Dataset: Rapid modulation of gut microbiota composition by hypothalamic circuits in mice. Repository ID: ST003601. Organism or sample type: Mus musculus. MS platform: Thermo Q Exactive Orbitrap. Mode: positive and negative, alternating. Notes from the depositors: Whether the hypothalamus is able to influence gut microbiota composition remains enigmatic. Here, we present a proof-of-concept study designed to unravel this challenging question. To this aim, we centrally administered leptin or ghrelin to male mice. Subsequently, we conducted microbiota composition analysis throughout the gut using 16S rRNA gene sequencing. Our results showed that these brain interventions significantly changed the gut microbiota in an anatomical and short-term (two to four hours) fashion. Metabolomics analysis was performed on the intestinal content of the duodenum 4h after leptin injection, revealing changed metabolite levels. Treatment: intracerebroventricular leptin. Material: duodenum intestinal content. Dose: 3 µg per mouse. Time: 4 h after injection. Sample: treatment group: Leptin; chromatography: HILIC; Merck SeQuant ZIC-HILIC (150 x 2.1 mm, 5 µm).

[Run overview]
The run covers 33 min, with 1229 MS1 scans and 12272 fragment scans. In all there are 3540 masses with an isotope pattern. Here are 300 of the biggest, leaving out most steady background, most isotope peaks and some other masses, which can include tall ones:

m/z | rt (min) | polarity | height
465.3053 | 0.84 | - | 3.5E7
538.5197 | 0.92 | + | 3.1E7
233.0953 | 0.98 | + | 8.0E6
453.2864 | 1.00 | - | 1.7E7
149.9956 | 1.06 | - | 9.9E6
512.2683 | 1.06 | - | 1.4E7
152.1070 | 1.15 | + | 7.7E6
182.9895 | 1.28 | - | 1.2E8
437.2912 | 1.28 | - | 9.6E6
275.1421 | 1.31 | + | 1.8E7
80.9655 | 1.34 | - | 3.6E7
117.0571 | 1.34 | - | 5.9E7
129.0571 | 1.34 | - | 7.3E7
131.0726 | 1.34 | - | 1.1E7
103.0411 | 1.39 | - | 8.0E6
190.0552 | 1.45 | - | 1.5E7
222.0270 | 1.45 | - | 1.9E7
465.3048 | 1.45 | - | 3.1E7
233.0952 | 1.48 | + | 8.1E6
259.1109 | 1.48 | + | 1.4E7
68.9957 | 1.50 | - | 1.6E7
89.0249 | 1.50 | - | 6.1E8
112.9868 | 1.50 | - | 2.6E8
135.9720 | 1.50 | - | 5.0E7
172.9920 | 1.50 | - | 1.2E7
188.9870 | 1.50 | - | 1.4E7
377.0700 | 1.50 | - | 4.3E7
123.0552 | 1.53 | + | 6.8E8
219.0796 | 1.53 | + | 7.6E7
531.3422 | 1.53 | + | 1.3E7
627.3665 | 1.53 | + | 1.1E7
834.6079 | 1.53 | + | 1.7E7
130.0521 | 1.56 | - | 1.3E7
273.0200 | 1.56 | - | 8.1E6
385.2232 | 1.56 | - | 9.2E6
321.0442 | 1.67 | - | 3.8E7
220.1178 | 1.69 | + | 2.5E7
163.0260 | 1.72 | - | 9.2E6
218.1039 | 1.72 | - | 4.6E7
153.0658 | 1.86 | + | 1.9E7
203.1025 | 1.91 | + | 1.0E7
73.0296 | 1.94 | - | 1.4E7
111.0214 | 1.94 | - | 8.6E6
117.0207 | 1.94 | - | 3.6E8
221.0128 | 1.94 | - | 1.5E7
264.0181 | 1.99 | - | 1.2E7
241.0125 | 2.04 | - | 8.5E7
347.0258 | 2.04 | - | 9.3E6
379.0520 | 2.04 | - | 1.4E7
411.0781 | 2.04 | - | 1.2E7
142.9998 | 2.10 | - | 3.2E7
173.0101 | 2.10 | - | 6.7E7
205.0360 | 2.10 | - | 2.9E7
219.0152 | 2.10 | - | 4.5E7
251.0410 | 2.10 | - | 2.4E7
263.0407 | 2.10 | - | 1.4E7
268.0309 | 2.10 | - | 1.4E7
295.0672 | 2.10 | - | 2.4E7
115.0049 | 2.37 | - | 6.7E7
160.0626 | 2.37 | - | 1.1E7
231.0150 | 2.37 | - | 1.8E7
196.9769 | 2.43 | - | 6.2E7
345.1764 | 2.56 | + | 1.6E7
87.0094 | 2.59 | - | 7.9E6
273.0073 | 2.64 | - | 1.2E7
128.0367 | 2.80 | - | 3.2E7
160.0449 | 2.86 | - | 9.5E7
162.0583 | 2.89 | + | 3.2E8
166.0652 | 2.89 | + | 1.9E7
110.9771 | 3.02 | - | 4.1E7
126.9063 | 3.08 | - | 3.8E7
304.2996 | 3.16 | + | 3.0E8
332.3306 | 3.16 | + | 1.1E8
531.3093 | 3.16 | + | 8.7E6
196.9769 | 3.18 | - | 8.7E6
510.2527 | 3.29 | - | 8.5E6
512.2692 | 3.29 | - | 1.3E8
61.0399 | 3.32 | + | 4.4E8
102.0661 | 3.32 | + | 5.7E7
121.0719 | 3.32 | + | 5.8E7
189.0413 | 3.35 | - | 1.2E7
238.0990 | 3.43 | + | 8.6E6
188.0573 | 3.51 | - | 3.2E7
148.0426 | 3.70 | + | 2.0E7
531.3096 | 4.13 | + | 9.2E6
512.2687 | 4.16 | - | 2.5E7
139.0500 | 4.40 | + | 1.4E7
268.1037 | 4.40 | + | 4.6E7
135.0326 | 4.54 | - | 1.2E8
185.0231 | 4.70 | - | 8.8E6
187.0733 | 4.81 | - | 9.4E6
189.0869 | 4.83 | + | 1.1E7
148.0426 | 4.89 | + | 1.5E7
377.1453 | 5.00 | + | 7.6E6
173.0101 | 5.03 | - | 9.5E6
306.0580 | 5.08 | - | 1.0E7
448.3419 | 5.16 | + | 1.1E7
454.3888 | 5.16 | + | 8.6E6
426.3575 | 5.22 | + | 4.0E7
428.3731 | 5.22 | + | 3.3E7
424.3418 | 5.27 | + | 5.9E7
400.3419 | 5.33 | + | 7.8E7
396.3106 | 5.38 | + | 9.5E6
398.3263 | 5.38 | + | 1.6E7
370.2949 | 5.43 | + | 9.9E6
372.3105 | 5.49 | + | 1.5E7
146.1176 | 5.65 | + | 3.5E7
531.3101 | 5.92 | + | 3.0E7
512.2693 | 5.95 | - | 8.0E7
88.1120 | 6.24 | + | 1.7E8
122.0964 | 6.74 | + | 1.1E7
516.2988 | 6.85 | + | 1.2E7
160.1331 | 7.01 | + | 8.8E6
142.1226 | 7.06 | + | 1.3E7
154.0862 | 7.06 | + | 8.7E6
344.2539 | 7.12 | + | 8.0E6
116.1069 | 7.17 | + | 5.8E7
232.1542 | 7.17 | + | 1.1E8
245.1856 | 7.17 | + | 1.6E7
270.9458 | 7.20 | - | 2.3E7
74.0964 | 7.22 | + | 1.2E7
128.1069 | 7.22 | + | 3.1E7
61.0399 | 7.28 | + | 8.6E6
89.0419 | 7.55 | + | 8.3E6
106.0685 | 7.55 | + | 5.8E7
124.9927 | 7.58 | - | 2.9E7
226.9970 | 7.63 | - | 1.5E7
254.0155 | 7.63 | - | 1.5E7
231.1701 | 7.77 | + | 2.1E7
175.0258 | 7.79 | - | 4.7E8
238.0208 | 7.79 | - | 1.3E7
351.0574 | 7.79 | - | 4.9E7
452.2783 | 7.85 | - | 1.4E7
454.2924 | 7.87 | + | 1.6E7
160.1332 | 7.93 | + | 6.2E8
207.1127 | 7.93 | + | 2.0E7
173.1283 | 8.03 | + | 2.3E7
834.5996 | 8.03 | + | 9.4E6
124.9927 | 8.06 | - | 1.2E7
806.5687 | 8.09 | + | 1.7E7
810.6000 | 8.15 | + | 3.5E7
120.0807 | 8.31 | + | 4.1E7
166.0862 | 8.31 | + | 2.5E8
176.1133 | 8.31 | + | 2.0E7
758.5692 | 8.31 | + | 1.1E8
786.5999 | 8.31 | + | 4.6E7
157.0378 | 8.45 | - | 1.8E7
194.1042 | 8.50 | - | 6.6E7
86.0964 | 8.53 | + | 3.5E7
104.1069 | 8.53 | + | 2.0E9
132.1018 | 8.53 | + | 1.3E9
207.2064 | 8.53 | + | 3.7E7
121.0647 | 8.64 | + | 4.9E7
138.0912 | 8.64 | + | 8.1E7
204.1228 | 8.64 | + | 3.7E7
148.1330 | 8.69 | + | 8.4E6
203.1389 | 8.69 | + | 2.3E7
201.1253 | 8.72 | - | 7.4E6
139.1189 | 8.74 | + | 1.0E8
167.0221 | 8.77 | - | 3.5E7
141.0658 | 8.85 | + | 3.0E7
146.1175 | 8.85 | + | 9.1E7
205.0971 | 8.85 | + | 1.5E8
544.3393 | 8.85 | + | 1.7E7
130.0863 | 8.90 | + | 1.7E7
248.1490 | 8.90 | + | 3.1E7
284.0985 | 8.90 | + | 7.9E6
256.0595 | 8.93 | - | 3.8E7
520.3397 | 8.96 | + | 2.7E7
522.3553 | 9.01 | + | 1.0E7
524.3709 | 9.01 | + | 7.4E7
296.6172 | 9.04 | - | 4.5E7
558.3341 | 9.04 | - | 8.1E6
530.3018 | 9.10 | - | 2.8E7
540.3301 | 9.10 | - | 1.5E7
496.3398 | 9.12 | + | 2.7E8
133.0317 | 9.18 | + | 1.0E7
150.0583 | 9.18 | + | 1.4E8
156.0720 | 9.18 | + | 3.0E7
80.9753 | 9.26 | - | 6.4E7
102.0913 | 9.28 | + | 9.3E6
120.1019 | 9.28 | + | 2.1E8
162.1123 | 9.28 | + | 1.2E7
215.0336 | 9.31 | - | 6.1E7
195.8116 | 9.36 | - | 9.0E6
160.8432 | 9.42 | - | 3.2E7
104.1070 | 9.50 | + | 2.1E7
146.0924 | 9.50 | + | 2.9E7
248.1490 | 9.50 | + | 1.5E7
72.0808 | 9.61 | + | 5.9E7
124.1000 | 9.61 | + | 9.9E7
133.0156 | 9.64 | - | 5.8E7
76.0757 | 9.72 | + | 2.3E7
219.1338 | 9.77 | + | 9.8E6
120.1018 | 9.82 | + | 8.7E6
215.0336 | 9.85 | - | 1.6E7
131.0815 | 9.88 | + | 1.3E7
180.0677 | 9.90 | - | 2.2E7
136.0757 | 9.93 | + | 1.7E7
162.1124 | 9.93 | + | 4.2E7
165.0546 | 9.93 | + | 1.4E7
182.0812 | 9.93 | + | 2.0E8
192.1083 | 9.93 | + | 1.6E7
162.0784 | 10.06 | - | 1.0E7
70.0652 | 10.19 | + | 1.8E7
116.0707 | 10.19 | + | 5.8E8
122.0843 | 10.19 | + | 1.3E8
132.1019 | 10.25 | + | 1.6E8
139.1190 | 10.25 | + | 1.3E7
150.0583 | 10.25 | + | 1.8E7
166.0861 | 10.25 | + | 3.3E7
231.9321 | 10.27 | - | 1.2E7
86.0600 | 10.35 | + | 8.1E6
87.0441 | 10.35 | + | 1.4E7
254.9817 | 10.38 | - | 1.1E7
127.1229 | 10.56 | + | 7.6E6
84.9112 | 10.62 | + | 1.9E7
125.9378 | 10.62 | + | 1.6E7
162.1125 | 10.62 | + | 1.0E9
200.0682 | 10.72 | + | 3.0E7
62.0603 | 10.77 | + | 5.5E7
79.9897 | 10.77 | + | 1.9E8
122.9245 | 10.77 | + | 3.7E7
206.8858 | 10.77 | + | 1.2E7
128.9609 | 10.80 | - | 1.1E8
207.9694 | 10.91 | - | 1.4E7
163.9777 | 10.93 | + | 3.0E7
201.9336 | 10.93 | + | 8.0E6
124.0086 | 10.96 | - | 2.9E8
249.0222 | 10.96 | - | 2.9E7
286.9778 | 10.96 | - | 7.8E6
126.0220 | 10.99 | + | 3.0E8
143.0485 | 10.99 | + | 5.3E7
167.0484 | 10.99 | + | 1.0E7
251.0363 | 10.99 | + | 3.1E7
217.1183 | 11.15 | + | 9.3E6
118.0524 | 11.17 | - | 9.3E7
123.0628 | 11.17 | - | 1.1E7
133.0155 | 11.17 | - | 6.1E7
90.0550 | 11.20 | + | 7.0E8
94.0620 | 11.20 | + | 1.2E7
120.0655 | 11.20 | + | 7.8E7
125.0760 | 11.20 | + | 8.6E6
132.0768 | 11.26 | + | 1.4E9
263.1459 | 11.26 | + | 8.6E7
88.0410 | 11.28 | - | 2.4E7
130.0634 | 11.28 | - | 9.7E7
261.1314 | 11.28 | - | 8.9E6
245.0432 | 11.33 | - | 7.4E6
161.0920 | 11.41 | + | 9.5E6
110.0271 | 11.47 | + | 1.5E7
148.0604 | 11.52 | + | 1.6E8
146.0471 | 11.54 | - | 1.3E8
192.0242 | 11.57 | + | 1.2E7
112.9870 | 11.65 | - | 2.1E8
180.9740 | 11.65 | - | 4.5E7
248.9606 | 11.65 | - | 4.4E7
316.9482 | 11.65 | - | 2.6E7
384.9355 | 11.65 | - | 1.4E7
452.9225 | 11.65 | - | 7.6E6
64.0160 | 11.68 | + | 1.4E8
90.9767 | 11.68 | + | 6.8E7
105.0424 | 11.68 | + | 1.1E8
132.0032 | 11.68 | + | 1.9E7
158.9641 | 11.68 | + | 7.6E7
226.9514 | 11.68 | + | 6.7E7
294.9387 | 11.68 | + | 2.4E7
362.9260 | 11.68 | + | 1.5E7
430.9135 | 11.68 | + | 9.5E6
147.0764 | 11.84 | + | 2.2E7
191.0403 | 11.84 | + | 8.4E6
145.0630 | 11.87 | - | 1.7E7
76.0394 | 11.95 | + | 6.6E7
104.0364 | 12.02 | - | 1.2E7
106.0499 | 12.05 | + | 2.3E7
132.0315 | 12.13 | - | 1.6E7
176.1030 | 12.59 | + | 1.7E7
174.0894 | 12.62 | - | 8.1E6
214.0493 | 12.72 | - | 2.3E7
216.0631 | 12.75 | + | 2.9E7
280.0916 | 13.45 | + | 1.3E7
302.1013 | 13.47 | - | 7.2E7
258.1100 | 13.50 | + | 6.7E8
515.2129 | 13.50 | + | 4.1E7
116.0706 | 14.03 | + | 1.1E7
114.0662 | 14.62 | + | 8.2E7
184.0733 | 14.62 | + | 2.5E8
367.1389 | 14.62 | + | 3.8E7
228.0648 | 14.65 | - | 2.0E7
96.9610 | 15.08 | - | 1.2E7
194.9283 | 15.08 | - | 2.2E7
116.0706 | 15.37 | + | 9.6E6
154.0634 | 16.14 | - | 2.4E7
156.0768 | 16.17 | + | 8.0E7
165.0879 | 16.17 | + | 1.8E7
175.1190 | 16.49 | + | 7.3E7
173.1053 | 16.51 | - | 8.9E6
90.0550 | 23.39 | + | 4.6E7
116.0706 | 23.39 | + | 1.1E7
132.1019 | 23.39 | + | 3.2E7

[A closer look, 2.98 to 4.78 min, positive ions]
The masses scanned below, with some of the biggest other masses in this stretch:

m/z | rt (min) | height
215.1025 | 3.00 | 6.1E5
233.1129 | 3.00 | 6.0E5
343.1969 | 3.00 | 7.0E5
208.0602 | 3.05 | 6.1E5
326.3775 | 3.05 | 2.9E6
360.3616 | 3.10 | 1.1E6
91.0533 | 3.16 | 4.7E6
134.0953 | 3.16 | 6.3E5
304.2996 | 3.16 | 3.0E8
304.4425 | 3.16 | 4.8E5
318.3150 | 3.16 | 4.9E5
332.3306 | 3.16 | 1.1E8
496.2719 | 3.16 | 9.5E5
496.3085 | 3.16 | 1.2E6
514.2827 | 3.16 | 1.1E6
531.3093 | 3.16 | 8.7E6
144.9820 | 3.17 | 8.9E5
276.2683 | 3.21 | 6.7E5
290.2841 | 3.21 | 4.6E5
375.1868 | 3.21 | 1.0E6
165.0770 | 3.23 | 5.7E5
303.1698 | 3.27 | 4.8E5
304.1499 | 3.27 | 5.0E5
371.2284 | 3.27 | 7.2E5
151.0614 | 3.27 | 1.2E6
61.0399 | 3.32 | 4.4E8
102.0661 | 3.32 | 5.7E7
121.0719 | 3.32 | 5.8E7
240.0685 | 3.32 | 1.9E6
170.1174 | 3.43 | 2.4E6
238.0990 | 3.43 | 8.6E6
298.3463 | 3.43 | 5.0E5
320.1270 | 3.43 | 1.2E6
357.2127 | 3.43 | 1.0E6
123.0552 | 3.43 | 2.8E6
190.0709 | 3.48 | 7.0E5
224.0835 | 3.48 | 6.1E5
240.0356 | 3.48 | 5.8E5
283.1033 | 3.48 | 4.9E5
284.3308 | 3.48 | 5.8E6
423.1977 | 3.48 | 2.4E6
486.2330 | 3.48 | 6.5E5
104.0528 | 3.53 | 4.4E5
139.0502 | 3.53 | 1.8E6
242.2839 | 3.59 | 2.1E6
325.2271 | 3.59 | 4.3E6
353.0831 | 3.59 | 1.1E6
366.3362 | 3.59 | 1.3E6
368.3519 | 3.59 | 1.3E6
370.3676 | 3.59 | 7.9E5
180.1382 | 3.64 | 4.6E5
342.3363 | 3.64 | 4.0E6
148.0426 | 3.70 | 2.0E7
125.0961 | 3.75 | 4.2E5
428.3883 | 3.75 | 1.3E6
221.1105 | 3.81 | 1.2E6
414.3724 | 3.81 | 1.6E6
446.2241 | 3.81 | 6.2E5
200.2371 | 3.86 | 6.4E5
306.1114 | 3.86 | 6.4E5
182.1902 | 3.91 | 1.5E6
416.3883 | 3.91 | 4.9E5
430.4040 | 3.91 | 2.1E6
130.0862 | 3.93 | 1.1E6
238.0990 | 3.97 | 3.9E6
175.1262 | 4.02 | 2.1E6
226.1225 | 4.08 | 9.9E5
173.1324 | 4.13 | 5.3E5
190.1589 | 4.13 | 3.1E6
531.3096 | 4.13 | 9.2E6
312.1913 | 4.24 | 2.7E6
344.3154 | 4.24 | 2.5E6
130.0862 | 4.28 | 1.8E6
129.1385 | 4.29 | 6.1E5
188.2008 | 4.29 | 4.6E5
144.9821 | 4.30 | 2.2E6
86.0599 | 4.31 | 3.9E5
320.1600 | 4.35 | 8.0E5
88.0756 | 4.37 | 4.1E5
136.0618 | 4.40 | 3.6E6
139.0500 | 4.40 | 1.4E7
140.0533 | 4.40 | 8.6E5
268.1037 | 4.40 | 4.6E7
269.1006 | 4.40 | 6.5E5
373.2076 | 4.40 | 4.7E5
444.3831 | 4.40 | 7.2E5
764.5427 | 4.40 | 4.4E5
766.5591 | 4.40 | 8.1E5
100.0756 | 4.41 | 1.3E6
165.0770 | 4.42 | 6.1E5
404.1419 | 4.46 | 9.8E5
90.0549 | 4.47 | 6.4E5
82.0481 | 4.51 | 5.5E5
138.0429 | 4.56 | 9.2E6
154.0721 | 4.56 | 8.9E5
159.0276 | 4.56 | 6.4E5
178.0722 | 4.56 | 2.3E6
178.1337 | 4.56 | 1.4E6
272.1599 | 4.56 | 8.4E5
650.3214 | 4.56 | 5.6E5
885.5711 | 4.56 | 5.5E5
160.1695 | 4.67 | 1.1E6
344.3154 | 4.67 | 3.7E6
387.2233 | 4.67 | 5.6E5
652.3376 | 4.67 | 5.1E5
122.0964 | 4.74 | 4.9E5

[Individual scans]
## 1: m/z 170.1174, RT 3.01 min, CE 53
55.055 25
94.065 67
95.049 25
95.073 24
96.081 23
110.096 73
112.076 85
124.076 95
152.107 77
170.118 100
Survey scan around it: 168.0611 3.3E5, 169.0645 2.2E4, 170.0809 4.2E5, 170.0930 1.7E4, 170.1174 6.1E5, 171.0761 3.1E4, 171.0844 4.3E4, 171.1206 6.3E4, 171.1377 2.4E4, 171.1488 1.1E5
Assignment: Composition C9H16NO2+; not identified further.
Peaks: 170.118 precursor; 152.107 C9H14NO+ loss of H2O; 124.076 C7H10NO+ loss of C2H6O; 112.076 C6H10NO+ loss of C3H6O; 110.096 C7H12N+ loss of C2H4O2; 96.081 C6H10N+ loss of C3H6O2; 95.049 C6H7O+ loss of C3H9NO; 94.065 C6H8N+ loss of C3H8O2; 55.055 C4H7+

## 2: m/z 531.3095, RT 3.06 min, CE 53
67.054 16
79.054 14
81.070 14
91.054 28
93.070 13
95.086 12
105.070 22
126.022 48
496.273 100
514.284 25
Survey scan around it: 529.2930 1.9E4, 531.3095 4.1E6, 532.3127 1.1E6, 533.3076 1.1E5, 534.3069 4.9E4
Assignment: Best ion formula, uncertain: C26H47N2O7S+. This ion alone may not settle the call.
Peaks: 514.284 C26H44NO7S+ loss of NH3; 496.273 C26H42NO6S+ loss of H2O + NH3; 126.022 C2H8NO3S+; 105.070 C8H9+; 95.086 C7H11+; 93.070 C7H9+; 91.054 C7H7+; 81.070 C6H9+; 79.054 C6H7+; 67.054 C5H7+

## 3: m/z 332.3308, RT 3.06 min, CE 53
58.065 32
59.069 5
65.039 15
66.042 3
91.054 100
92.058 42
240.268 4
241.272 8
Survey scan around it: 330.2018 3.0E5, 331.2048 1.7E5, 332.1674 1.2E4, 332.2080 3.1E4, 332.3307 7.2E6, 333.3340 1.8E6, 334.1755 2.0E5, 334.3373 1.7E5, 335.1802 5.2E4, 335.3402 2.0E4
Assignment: [M]+ of C23H42N: Benzyl-dimethyl-tetradecylammonium, CCCCCCCCCCCCCC[N+](C)(C)Cc1ccccc1, or an isomer much like it.
Peaks: 91.054 C7H7+; 65.039 C5H5+; 58.065 C3H8N+

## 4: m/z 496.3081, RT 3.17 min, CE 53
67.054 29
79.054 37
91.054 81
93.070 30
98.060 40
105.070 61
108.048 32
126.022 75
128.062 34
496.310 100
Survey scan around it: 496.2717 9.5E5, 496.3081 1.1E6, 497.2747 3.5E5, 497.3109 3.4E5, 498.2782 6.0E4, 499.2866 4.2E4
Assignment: Tentative formulas, best first: C27H46NO5S+, score 0.53. If C27H46NO5S+: assigned ions: 126.022 C2H8NO3S+, 108.048 C3H10NOS+, 105.070 C8H9+, 98.060 C5H8NO+, 93.070 C7H9+, 91.054 C7H7+, 79.054 C6H7+, 67.054 C5H7+. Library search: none.

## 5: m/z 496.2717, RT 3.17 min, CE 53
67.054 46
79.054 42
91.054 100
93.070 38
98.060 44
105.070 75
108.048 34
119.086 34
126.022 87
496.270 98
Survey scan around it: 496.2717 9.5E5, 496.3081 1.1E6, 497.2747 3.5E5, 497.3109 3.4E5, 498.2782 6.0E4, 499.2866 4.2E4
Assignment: Elutes with scan 2, and together they fit one molecule, C26H43NO7S, as [M+NH4]+ there and [M+H-H2O]+ here. Going by this scan only: Low-mass fragments fit 119.086 C9H11+, 105.070 C8H9+, 98.060 C5H8NO+, 93.070 C7H9+, 91.054 C7H7+, 79.054 C6H7+, 67.054 C5H7+. Tentative formulas, best first: C26H42NO6S+, score 0.42. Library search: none. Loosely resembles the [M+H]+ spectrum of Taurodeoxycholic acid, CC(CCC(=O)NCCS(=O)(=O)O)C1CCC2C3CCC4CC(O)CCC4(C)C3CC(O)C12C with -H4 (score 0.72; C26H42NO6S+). The spectrum may be mixed.

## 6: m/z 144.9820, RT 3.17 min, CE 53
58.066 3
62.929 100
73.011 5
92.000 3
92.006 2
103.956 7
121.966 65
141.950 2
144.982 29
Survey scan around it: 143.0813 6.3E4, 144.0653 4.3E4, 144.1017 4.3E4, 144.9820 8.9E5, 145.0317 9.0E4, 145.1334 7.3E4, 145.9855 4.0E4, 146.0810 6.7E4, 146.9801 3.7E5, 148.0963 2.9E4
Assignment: Likely inorganic or metal-containing ion.

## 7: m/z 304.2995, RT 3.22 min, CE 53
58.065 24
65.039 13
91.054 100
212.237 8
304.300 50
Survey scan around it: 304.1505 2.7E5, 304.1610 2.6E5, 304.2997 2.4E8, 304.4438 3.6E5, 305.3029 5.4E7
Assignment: [M]+ of C21H38N: Benzododecinium, CCCCCCCCCCCC[N+](C)(C)Cc1ccccc1, or an isomer much like it.
Peaks: 304.300 precursor; 212.237 C14H30N+ loss of C7H8; 91.054 C7H7+; 65.039 C5H5+; 58.065 C3H8N+

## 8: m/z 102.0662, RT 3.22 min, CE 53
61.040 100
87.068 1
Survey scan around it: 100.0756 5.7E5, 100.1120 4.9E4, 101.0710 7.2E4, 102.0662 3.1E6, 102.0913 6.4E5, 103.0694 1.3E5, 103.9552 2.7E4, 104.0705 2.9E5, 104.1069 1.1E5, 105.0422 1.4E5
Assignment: Composition C3H8N3O+; not identified further.

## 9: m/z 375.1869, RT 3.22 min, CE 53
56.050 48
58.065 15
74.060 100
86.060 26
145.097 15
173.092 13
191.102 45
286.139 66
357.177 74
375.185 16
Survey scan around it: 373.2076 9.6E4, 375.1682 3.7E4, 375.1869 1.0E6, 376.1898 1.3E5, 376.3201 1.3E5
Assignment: Ion C15H27N4O7+, likely [M+H]+ of C15H26N4O7; structure open.
Peaks: 375.185 precursor; 357.177 C15H25N4O6+ loss of H2O; 286.139 C12H20N3O5+ loss of C3H7NO2; 191.102 C7H15N2O4+; 173.092 C7H13N2O3+; 145.097 C6H13N2O2+; 86.060 C4H8NO+; 74.060 C3H8NO+; 58.065 C3H8N+; 56.050 C3H6N+

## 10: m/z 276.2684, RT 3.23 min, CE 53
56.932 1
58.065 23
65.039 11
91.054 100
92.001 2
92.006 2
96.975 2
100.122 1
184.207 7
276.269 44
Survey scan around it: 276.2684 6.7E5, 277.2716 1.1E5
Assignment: Composition C19H34N+; not identified further.
Peaks: 276.269 precursor; 184.207 C12H26N+ loss of C7H8; 91.054 C7H7+; 65.039 C5H5+; 58.065 C3H8N+

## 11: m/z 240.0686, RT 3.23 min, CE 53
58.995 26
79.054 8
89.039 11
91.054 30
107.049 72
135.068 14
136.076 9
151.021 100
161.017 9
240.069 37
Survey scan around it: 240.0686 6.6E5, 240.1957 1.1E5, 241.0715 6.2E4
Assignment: Best ion formula, uncertain: C11H14NO3S+. The call may need more than this one scan.
Peaks: 240.069 precursor; 151.021 C8H7OS+ loss of C3H7NO2; 136.076 C8H10NO+; 135.068 C8H9NO+•; 107.049 C7H7O+; 91.054 C7H7+; 89.039 C7H5+; 79.054 C6H7+; 58.995 C2H3S+
Candidates for C11H13NO3S [M+H]+, with the chance of each: 0.12 O=C(O)C1CSC(Cc2ccc(O)cc2)N1 (in silico); 0.88 other

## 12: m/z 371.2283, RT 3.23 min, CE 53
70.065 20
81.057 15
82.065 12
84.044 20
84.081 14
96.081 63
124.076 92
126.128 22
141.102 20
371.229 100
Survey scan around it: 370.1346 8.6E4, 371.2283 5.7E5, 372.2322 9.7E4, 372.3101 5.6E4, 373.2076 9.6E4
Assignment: Best formula C17H30N4O5 as [M+H]+; not identified further.
Peaks: 371.229 precursor; 141.102 C7H13N2O+; 126.128 C8H16N+; 124.076 C7H10NO+; 96.081 C6H10N+; 84.081 C5H10N+; 84.044 C4H6NO+; 82.065 C5H8N+; 70.065 C4H8N+

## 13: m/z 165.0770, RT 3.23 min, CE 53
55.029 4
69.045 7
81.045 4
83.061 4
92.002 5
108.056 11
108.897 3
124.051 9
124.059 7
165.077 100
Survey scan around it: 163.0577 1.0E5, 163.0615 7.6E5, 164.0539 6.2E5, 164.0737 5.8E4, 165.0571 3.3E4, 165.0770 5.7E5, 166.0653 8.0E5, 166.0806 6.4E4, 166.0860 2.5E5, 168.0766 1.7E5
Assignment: Composition C7H9N4O+; not identified further.
Peaks: 165.077 precursor; 124.051 C5H6N3O+ loss of C2H3N; 108.056 C5H6N3+ loss of C2H3NO; 83.061 C4H7N2+ loss of C3H2N2O; 81.045 C4H5N2+ loss of C3H4N2O; 69.045 C3H5N2+ loss of C4H4N2O; 55.029 C2H3N2+

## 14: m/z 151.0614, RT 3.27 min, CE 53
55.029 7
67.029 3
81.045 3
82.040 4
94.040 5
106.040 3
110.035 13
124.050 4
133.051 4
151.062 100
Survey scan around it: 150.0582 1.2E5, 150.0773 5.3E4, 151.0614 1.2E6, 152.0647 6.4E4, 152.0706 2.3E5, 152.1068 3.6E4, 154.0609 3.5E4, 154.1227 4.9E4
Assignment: Level 3: related to the [M+H]+ ion of 1-Methylxanthine, Cn1c(=O)[nH]c2[nH]cnc2c1=O, with -O (-15.9949 Da). So [M+H]+ of C6H6N4O. The link is tentative.
Peaks: 151.062 precursor; 133.051 C6H5N4+ loss of H2O; 124.050 C5H6N3O+ loss of HCN; 110.035 C4H4N3O+ loss of C2H3N; 106.040 C5H4N3+ loss of CH3NO; 94.040 C4H4N3+ loss of C2H3NO; 82.040 C3H4N3+ loss of C3H3NO; 81.045 C4H5N2+ loss of C2H2N2O; 67.029 C3H3N2+ loss of C3H4N2O; 55.029 C2H3N2+ loss of C4H4N2O

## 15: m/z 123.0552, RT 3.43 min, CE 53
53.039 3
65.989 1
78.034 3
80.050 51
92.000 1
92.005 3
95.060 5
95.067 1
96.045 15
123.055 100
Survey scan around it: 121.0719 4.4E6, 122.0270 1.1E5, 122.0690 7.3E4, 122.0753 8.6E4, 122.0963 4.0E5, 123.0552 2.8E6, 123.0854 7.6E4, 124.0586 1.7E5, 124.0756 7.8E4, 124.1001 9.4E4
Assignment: Likely Nicotinamide, NC(=O)c1cccnc1 or a close isomer (C6H6N2O, [M+H]+).
Peaks: 123.055 precursor; 96.045 C5H6NO+ loss of HCN; 95.060 C5H7N2+ loss of CO; 80.050 C5H6N+ loss of HNCO; 78.034 C5H4N+ loss of CH3NO; 53.039 C4H5+ loss of C2H2N2O
Candidates for C6H6N2O [M+H]+, with the chance of each: 0.45 Nicotinamide, NC(=O)c1cccnc1; 0.55 other

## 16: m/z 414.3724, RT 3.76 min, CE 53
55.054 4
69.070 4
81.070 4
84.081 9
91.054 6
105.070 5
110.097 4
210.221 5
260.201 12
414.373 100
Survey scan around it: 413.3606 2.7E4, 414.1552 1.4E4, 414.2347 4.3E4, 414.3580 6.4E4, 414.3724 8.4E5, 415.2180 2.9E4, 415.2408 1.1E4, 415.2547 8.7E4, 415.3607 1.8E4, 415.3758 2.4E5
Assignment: Best ion formula, uncertain: C28H48NO+. This scan alone may not settle the call.
Peaks: 414.373 precursor; 260.201 C17H26NO+; 210.221 C14H28N+; 110.097 C7H12N+; 105.070 C8H9+; 91.054 C7H7+; 84.081 C5H10N+; 81.070 C6H9+; 69.070 C5H9+; 55.054 C4H7+

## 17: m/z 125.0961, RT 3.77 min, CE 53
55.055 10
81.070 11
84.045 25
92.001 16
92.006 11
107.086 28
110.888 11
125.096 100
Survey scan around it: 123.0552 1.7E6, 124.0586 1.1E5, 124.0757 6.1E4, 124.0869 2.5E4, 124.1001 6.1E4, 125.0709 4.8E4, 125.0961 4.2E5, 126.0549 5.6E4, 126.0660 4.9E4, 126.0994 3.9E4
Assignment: Best ion formula, uncertain: C8H13O+.

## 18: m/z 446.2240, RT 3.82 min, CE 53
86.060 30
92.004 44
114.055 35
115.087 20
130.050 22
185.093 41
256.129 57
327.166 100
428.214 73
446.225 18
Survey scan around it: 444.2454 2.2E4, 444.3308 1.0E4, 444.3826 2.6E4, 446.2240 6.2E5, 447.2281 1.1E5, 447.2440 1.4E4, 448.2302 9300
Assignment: Ion C18H32N5O8+, likely [M+H]+ of C18H31N5O8; structure open.
Peaks: 446.225 precursor; 428.214 C18H30N5O7+ loss of H2O; 327.166 C14H23N4O5+; 256.129 C11H18N3O4+; 185.093 C8H13N2O3+; 130.050 C5H8NO3+; 115.087 C5H11N2O+; 114.055 C5H8NO2+; 86.060 C4H8NO+
Candidates for C18H31N5O8 [M+H]+, with the chance of each: 0.12 CC(=O)NC(C)C(=O)NC(C)C(=O)NC(C)C(=O)NC(C)C(=O)NC(C(=O)O)C(C)O (in silico); 0.88 other

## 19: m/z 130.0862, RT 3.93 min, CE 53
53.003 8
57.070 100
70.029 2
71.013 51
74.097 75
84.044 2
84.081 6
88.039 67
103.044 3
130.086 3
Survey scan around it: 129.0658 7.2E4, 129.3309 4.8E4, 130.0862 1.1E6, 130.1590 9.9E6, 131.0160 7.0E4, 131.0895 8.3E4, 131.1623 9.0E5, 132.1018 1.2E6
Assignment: Ion C6H12NO2+, likely [M+H]+ of C6H11NO2; structure open. The spectrum may be mixed.
Peaks: 130.086 precursor; 88.039 C3H6NO2+ loss of C3H6; 84.081 C5H10N+ loss of CH2O2; 74.097 C4H12N+ loss of C2O2; 71.013 C3H3O2+ loss of C3H9N; 57.070 C4H9+ loss of C2H3NO2; 53.003 C3HO+
Candidates for C6H11NO2 [M+H]+, with the chance of each: 0.09 CC(C)NC(=O)C=CO (in silico); 0.03 3-propoxyprop-2-enamide, CCCOC=CC(N)=O; 0.03 3-hydroxy-N-propylprop-2-enamide, CCCNC(=O)C=CO; 0.85 other

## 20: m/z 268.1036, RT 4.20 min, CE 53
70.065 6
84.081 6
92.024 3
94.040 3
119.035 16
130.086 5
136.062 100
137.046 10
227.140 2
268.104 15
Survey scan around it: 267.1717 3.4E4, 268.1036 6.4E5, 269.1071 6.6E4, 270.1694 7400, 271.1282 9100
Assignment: [M+H]+ of C10H13N5O4, probably Adenosine, Nc1ncnc2c1ncn2C1OC(CO)C(O)C1O.
Peaks: 268.104 precursor; 137.046 C5H5N4O+; 136.062 C5H6N5+ protonated adenine; 130.086 C6H12NO2+; 119.035 C5H3N4+; 84.081 C5H10N+; 70.065 C4H8N+
Candidates for C10H13N5O4 [M+H]+, with the chance of each: 0.83 Adenosine, Nc1ncnc2c1ncn2C1OC(CO)C(O)C1O; 0.17 other

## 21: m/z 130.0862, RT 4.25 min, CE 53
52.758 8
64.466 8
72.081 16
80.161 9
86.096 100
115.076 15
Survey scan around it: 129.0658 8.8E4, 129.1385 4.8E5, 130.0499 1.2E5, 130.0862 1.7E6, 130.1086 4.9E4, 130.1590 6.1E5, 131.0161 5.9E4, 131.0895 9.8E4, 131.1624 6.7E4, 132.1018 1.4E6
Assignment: Composition C6H12NO2+; not identified further.
Peaks: 86.096 C5H12N+ loss of CO2; 72.081 C4H10N+ loss of C2H2O2

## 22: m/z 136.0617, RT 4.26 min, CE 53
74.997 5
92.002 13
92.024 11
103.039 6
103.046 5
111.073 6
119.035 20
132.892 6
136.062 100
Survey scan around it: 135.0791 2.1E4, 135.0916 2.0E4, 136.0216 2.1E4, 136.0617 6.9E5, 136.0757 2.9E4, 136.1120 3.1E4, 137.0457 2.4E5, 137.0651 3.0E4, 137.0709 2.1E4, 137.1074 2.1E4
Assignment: Elutes with scan 20, which has this ion among its fragments, so it may be a piece broken off in the ion source. Without that clue: Composition C5H6N5+; not identified further. May be an in-source fragment.

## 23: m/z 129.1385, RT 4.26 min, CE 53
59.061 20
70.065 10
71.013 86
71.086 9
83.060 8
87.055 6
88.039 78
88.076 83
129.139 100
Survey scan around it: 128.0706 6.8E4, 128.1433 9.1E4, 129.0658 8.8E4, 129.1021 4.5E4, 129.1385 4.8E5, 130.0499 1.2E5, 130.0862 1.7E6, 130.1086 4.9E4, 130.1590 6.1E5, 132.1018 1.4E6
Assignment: Neutral losses: C3H9N to 70.065. Low-mass fragments fit 71.086 C5H11+, 70.065 C4H8N+, 59.061 C2H7N2+. No confident formula. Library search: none.

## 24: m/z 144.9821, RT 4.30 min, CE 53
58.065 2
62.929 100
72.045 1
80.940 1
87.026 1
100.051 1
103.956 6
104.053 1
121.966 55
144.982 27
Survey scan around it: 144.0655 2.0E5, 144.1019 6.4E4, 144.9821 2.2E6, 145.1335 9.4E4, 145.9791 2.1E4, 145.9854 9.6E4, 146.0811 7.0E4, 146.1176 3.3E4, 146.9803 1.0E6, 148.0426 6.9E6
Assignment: Likely inorganic or metal-containing ion.

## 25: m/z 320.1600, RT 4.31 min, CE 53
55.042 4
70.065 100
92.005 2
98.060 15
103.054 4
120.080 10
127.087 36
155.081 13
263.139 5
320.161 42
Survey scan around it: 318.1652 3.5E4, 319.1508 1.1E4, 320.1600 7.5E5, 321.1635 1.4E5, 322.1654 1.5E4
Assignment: Likely Gly-Pro-Phe, NCC(=O)N1CCCC1C(=O)NC(Cc1ccccc1)C(=O)O or a close isomer (C16H21N3O4, [M+H]+).
Peaks: 320.161 precursor; 263.139 C14H19N2O3+ loss of C2H3NO; 155.081 C7H11N2O2+; 127.087 C6H11N2O+; 120.080 C8H10N+; 98.060 C5H8NO+; 70.065 C4H8N+

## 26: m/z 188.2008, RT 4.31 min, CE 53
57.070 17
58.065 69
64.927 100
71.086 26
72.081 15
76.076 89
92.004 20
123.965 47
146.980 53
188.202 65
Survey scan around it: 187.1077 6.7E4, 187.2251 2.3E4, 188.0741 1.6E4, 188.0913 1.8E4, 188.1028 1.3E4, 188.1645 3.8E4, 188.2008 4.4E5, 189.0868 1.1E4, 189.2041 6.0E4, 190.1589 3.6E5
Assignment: Composition C11H26NO+; not identified further.

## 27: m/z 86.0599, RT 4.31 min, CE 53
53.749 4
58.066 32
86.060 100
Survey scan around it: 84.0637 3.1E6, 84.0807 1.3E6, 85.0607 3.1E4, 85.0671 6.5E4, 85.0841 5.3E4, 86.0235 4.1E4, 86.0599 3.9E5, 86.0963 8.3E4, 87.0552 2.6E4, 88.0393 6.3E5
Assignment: Composition C4H8NO+; not identified further. This scan alone may not settle the call.
Peaks: 86.060 precursor; 58.066 C3H8N+ loss of CO

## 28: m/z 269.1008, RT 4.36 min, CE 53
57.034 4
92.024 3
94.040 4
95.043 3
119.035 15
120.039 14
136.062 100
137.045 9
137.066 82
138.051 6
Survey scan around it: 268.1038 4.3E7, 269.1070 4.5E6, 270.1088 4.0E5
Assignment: Low-mass fragments fit 137.045 C5H5N4O+, 136.062 C5H6N5+, 119.035 C5H3N4+. No confident formula. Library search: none. The spectrum may be mixed.

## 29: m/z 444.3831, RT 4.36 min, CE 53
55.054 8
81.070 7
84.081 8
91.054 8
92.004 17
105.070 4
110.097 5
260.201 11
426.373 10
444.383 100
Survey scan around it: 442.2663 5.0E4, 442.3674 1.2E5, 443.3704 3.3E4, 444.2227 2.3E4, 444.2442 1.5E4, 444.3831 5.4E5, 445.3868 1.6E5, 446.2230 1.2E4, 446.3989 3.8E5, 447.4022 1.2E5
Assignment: Composition C29H50NO2+; not identified further.
Peaks: 444.383 precursor; 426.373 C29H48NO+ loss of H2O; 260.201 C17H26NO+; 110.097 C7H12N+; 105.070 C8H9+; 91.054 C7H7+; 84.081 C5H10N+; 81.070 C6H9+; 55.054 C4H7+

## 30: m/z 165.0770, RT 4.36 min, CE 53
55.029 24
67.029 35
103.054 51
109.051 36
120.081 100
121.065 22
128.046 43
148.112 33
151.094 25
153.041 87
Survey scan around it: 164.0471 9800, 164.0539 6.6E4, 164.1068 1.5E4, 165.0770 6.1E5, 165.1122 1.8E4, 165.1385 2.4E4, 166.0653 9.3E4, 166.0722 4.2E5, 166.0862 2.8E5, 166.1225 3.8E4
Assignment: Composition C7H9N4O+; not identified further. This scan alone may not settle the call. Some main peaks are unassigned, so the spectrum may be mixed.

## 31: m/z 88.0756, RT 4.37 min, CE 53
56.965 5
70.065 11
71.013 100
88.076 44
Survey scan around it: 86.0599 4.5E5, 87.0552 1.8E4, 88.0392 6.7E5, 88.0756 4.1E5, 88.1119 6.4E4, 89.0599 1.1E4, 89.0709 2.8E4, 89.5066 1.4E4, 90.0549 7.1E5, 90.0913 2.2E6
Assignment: Ion C4H10NO+, likely [M+H]+ of C4H9NO; structure open. Some main peaks are unassigned, so the spectrum may be mixed. The spectrum may be mixed.

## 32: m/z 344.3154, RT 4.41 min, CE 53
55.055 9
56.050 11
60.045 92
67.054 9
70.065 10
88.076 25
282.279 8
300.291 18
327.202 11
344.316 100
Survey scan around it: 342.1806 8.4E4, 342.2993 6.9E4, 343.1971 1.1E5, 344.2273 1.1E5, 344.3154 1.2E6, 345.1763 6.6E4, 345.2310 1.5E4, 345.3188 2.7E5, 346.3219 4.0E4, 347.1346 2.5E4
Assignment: Best ion formula, uncertain: C20H42NO3+.
Peaks: 344.316 precursor; 300.291 C18H38NO2+ loss of C2H4O; 282.279 C18H36NO+ loss of C2H6O2; 88.076 C4H10NO+; 70.065 C4H8N+; 67.054 C5H7+; 60.045 C2H6NO+; 56.050 C3H6N+; 55.055 C4H7+
Candidates for C20H41NO3 [M+H]+, with the chance of each: 0.07 4-(hydroxymethyl)-2-methyl-6-tetradecyl-1,3-oxazinan-5-ol, CCCCCCCCCCCCCCC1OC(C)NC(CO)C1O; 0.93 other

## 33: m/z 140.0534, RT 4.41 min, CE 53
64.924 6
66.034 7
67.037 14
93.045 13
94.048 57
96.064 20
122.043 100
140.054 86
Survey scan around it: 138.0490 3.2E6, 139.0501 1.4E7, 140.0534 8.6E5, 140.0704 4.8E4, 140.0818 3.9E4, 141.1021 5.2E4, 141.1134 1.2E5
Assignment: Best ion formula, uncertain: C6H7N2O2+. What was isolated is the M+1 isotope of that ion.

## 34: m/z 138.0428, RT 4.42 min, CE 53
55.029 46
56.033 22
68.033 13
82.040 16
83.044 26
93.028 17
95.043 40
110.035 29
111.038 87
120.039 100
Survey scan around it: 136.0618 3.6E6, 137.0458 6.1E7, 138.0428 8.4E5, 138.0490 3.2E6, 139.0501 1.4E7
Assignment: Low-mass fragments fit 110.035 C4H4N3O+, 82.040 C3H4N3+, 55.029 C2H3N2+. No confident formula. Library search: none. The spectrum may be mixed.

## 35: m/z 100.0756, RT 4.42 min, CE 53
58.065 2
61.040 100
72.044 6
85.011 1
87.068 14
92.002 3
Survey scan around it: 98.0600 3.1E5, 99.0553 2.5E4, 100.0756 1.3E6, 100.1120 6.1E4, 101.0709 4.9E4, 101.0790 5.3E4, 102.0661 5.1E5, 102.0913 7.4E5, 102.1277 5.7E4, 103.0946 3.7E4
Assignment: Composition C5H10NO+; not identified further. May be an in-source fragment. Some main peaks are unassigned, so the spectrum may be mixed.

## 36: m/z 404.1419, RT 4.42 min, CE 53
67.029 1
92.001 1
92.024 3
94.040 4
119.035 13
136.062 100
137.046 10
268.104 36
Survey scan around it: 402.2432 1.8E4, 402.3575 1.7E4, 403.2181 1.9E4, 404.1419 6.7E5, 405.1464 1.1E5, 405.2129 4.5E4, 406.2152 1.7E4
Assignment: Low-mass fragments fit 137.046 C5H5N4O+, 136.062 C5H6N5+, 119.035 C5H3N4+. Tentative formulas, best first: C14H22N5O9+, score 0.22. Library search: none.

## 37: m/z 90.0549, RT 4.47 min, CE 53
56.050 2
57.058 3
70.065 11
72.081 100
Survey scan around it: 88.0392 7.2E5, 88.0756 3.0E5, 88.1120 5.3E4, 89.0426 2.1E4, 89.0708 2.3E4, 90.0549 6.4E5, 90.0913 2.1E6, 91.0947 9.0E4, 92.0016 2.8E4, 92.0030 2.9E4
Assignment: Composition C3H8NO2+; not identified further. Some main peaks are unassigned, so the spectrum may be mixed. The spectrum may be mixed.

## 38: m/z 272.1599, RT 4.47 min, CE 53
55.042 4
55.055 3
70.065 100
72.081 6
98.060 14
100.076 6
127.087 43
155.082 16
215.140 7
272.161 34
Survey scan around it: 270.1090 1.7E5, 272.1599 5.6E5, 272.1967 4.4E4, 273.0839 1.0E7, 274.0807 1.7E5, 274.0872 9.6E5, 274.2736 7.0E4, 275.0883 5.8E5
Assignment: Tentatively Gly-Pro-Val, CC(C)C(NC(=O)C1CCCN1C(=O)CN)C(=O)O or a related isomer (C12H21N3O4, [M+H]+). Likely class: Polypeptides.
Peaks: 272.161 precursor; 215.140 C10H19N2O3+ loss of C2H3NO; 155.082 C7H11N2O2+; 127.087 C6H11N2O+; 100.076 C5H10NO+; 98.060 C5H8NO+; 72.081 C4H10N+; 70.065 C4H8N+

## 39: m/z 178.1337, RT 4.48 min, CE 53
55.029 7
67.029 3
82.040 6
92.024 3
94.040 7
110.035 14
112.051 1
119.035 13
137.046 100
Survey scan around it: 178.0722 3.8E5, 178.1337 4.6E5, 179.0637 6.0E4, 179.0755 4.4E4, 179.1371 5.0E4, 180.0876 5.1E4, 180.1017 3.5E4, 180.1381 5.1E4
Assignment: Best ion formula, uncertain: C10H16N3+. This scan alone may not settle the call. Some main peaks are unassigned, so the spectrum may be mixed.

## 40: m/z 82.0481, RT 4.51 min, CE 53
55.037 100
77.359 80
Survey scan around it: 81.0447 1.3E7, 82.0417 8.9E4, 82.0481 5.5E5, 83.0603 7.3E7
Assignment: Composition C4H5N2+; not identified further. What was isolated is the M+1 isotope of that ion.

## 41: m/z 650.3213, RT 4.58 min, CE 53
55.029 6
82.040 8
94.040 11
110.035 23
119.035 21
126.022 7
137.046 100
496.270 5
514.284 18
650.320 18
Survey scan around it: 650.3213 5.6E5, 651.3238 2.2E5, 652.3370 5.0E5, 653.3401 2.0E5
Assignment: Low-mass fragments fit 137.046 C5H5N4O+, 119.035 C5H3N4+, 110.035 C4H4N3O+, 94.040 C4H4N3+, 82.040 C3H4N3+, 55.029 C2H3N2+. Tentative formulas, best first: C31H48N5O8S+, score 0.27. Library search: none.

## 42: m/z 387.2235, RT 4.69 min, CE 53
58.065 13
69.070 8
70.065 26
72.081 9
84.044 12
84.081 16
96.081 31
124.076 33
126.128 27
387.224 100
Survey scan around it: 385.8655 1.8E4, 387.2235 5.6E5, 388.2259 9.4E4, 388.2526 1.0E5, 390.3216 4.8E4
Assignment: Tentative formulas, best first: C17H31N4O6+, score 0.89. The first would be C17H30N4O6 as [M+H]+. If C17H31N4O6+: assigned ions: 126.128 C8H16N+, 124.076 C7H10NO+, 96.081 C6H10N+, 84.081 C5H10N+, 84.044 C4H6NO+, 72.081 C4H10N+, 70.065 C4H8N+, 69.070 C5H9+, 58.065 C3H8N+. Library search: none.

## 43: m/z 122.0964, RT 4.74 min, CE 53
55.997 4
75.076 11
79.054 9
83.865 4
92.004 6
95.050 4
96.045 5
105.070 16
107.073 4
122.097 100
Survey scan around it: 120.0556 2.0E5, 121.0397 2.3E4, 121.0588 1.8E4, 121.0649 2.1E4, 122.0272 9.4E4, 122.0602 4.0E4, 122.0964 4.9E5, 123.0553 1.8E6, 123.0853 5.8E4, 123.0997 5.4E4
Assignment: Composition C8H12N+; not identified further.

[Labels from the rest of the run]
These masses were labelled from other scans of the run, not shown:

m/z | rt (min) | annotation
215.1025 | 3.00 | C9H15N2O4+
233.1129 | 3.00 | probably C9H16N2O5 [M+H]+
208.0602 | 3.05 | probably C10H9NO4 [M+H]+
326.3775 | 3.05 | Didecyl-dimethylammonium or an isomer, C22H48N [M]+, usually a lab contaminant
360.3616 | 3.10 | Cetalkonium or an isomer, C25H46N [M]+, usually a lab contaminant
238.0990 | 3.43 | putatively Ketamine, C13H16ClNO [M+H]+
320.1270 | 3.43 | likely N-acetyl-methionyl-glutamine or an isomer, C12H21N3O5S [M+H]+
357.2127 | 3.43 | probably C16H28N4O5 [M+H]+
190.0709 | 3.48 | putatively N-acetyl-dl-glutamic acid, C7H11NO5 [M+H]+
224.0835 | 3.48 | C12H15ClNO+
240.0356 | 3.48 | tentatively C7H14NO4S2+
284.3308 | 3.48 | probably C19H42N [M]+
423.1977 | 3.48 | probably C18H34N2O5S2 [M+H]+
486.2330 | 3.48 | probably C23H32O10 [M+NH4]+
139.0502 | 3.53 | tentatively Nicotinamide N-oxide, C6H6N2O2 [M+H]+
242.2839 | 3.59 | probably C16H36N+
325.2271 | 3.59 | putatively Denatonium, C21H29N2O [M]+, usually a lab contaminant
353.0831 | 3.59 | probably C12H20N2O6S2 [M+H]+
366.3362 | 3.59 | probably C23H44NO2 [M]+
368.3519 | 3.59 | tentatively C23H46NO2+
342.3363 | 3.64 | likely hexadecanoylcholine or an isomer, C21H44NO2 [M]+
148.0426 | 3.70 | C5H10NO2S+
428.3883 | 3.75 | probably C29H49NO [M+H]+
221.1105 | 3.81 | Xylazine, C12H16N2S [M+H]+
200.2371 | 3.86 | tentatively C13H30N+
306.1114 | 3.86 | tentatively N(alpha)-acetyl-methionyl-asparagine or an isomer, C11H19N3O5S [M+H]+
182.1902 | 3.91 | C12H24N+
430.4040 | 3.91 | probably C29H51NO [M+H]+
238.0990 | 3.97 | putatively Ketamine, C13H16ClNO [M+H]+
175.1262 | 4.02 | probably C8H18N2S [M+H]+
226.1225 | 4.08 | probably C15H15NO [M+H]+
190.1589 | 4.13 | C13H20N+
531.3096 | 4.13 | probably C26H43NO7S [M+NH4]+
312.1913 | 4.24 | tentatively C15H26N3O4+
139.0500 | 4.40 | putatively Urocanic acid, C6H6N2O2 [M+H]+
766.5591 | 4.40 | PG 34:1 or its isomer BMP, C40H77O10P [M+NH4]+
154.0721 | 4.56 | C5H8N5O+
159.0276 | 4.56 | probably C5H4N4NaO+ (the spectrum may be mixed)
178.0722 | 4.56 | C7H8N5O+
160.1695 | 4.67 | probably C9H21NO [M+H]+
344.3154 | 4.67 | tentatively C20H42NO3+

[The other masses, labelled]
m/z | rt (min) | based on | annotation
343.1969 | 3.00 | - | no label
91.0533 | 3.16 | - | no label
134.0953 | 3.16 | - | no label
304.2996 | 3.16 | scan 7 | Benzododecinium or an isomer, C21H38N [M]+, usually a lab contaminant
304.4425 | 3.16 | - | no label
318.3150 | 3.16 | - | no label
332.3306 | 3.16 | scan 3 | Benzyl-dimethyl-tetradecylammonium or an isomer, C23H42N [M]+, usually a lab contaminant
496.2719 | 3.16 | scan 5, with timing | probably [M+H-H2O]+ of the molecule that gives 531.3093 (tentatively C26H43NO7S)
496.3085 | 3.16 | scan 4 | no label
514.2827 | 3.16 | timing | probably [M+H]+ of the molecule that gives 531.3093 (tentatively C26H43NO7S)
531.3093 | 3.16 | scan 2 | tentatively C26H47N2O7S+, which with 514.2827 and 496.2719 fits [M+NH4]+ of C26H43NO7S
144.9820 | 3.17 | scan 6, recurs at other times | probably an inorganic or metal-containing ion (perhaps background, or a peak's tail)
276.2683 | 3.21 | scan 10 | C19H34N+
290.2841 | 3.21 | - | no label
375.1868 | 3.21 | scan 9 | probably C15H26N4O7 [M+H]+
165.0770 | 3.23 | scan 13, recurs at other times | C7H9N4O+ (perhaps background, or a peak's tail)
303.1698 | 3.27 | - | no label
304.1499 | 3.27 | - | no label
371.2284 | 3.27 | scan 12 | probably C17H30N4O5 [M+H]+
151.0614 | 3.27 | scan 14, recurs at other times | probably C6H6N4O [M+H]+ (perhaps background, or a peak's tail)
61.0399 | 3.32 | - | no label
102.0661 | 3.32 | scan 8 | C3H8N3O+
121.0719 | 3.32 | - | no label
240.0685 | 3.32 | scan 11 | tentatively C11H14NO3S+
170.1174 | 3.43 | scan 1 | C9H16NO2+
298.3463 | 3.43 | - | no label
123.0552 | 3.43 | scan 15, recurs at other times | likely Nicotinamide or an isomer, C6H6N2O [M+H]+ (perhaps background, or a peak's tail)
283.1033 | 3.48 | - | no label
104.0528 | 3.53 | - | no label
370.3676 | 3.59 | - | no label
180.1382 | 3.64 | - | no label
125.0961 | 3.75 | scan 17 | tentatively C8H13O+
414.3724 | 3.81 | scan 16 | tentatively C28H48NO+
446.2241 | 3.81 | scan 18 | probably C18H31N5O8 [M+H]+
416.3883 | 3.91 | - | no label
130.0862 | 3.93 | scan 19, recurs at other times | probably C6H11NO2 [M+H]+ (the spectrum may be mixed) (perhaps background, or a peak's tail)
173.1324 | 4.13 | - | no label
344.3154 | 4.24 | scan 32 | tentatively C20H42NO3+
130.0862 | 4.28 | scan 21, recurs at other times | C6H12NO2+ (perhaps background, or a peak's tail)
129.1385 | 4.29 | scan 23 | no label
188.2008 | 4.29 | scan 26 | probably C11H26NO+
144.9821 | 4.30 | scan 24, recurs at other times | probably an inorganic or metal-containing ion (perhaps background, or a peak's tail)
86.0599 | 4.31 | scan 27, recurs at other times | probably C4H8NO+ (perhaps background, or a peak's tail)
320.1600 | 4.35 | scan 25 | likely Gly-Pro-Phe or an isomer, C16H21N3O4 [M+H]+
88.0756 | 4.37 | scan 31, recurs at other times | probably C4H9NO [M+H]+ (the spectrum may be mixed) (perhaps background, or a peak's tail)
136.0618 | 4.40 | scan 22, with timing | C5H6N5+, probably an in-source fragment of the molecule that gives 268.1037 (likely Adenosine)
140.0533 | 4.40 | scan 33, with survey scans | probably an isotope peak of 139.0500
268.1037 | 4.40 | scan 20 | likely Adenosine, C10H13N5O4 [M+H]+
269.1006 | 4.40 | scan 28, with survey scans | probably an isotope peak of 268.1037
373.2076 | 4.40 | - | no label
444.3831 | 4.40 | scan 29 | C29H50NO2+
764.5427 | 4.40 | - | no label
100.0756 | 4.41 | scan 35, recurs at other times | probably C5H10NO+ (the spectrum may be mixed) (perhaps background, or a peak's tail)
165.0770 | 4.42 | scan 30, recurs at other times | probably C7H9N4O+ (the spectrum may be mixed) (perhaps background, or a peak's tail)
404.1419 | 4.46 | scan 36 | no label
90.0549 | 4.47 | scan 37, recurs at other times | probably C3H8NO2+ (the spectrum may be mixed) (perhaps background, or a peak's tail)
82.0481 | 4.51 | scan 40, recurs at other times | perhaps an isotope peak of C4H5N2+ (perhaps background, or a peak's tail)
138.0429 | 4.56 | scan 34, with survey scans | probably an isotope peak of 137.0458
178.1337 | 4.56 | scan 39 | tentatively C10H16N3+ (the spectrum may be mixed)
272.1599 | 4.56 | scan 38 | tentatively Gly-Pro-Val or an isomer, C12H21N3O4 [M+H]+
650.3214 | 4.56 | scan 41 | no label
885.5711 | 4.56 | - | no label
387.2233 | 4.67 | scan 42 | no label
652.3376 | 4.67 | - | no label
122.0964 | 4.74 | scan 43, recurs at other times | probably C8H12N+ (perhaps background, or a peak's tail)

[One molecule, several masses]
- At 3.16 min, 3 masses probably come from one molecule, C26H43NO7S: 531.3093 [M+NH4]+, 514.2827 [M+H]+ and 496.2719 [M+H-H2O]+.
- At 4.40 min, 2 masses probably come from one molecule, likely Adenosine (C10H13N5O4): 268.1037 [M+H]+ and 136.0618 fragment.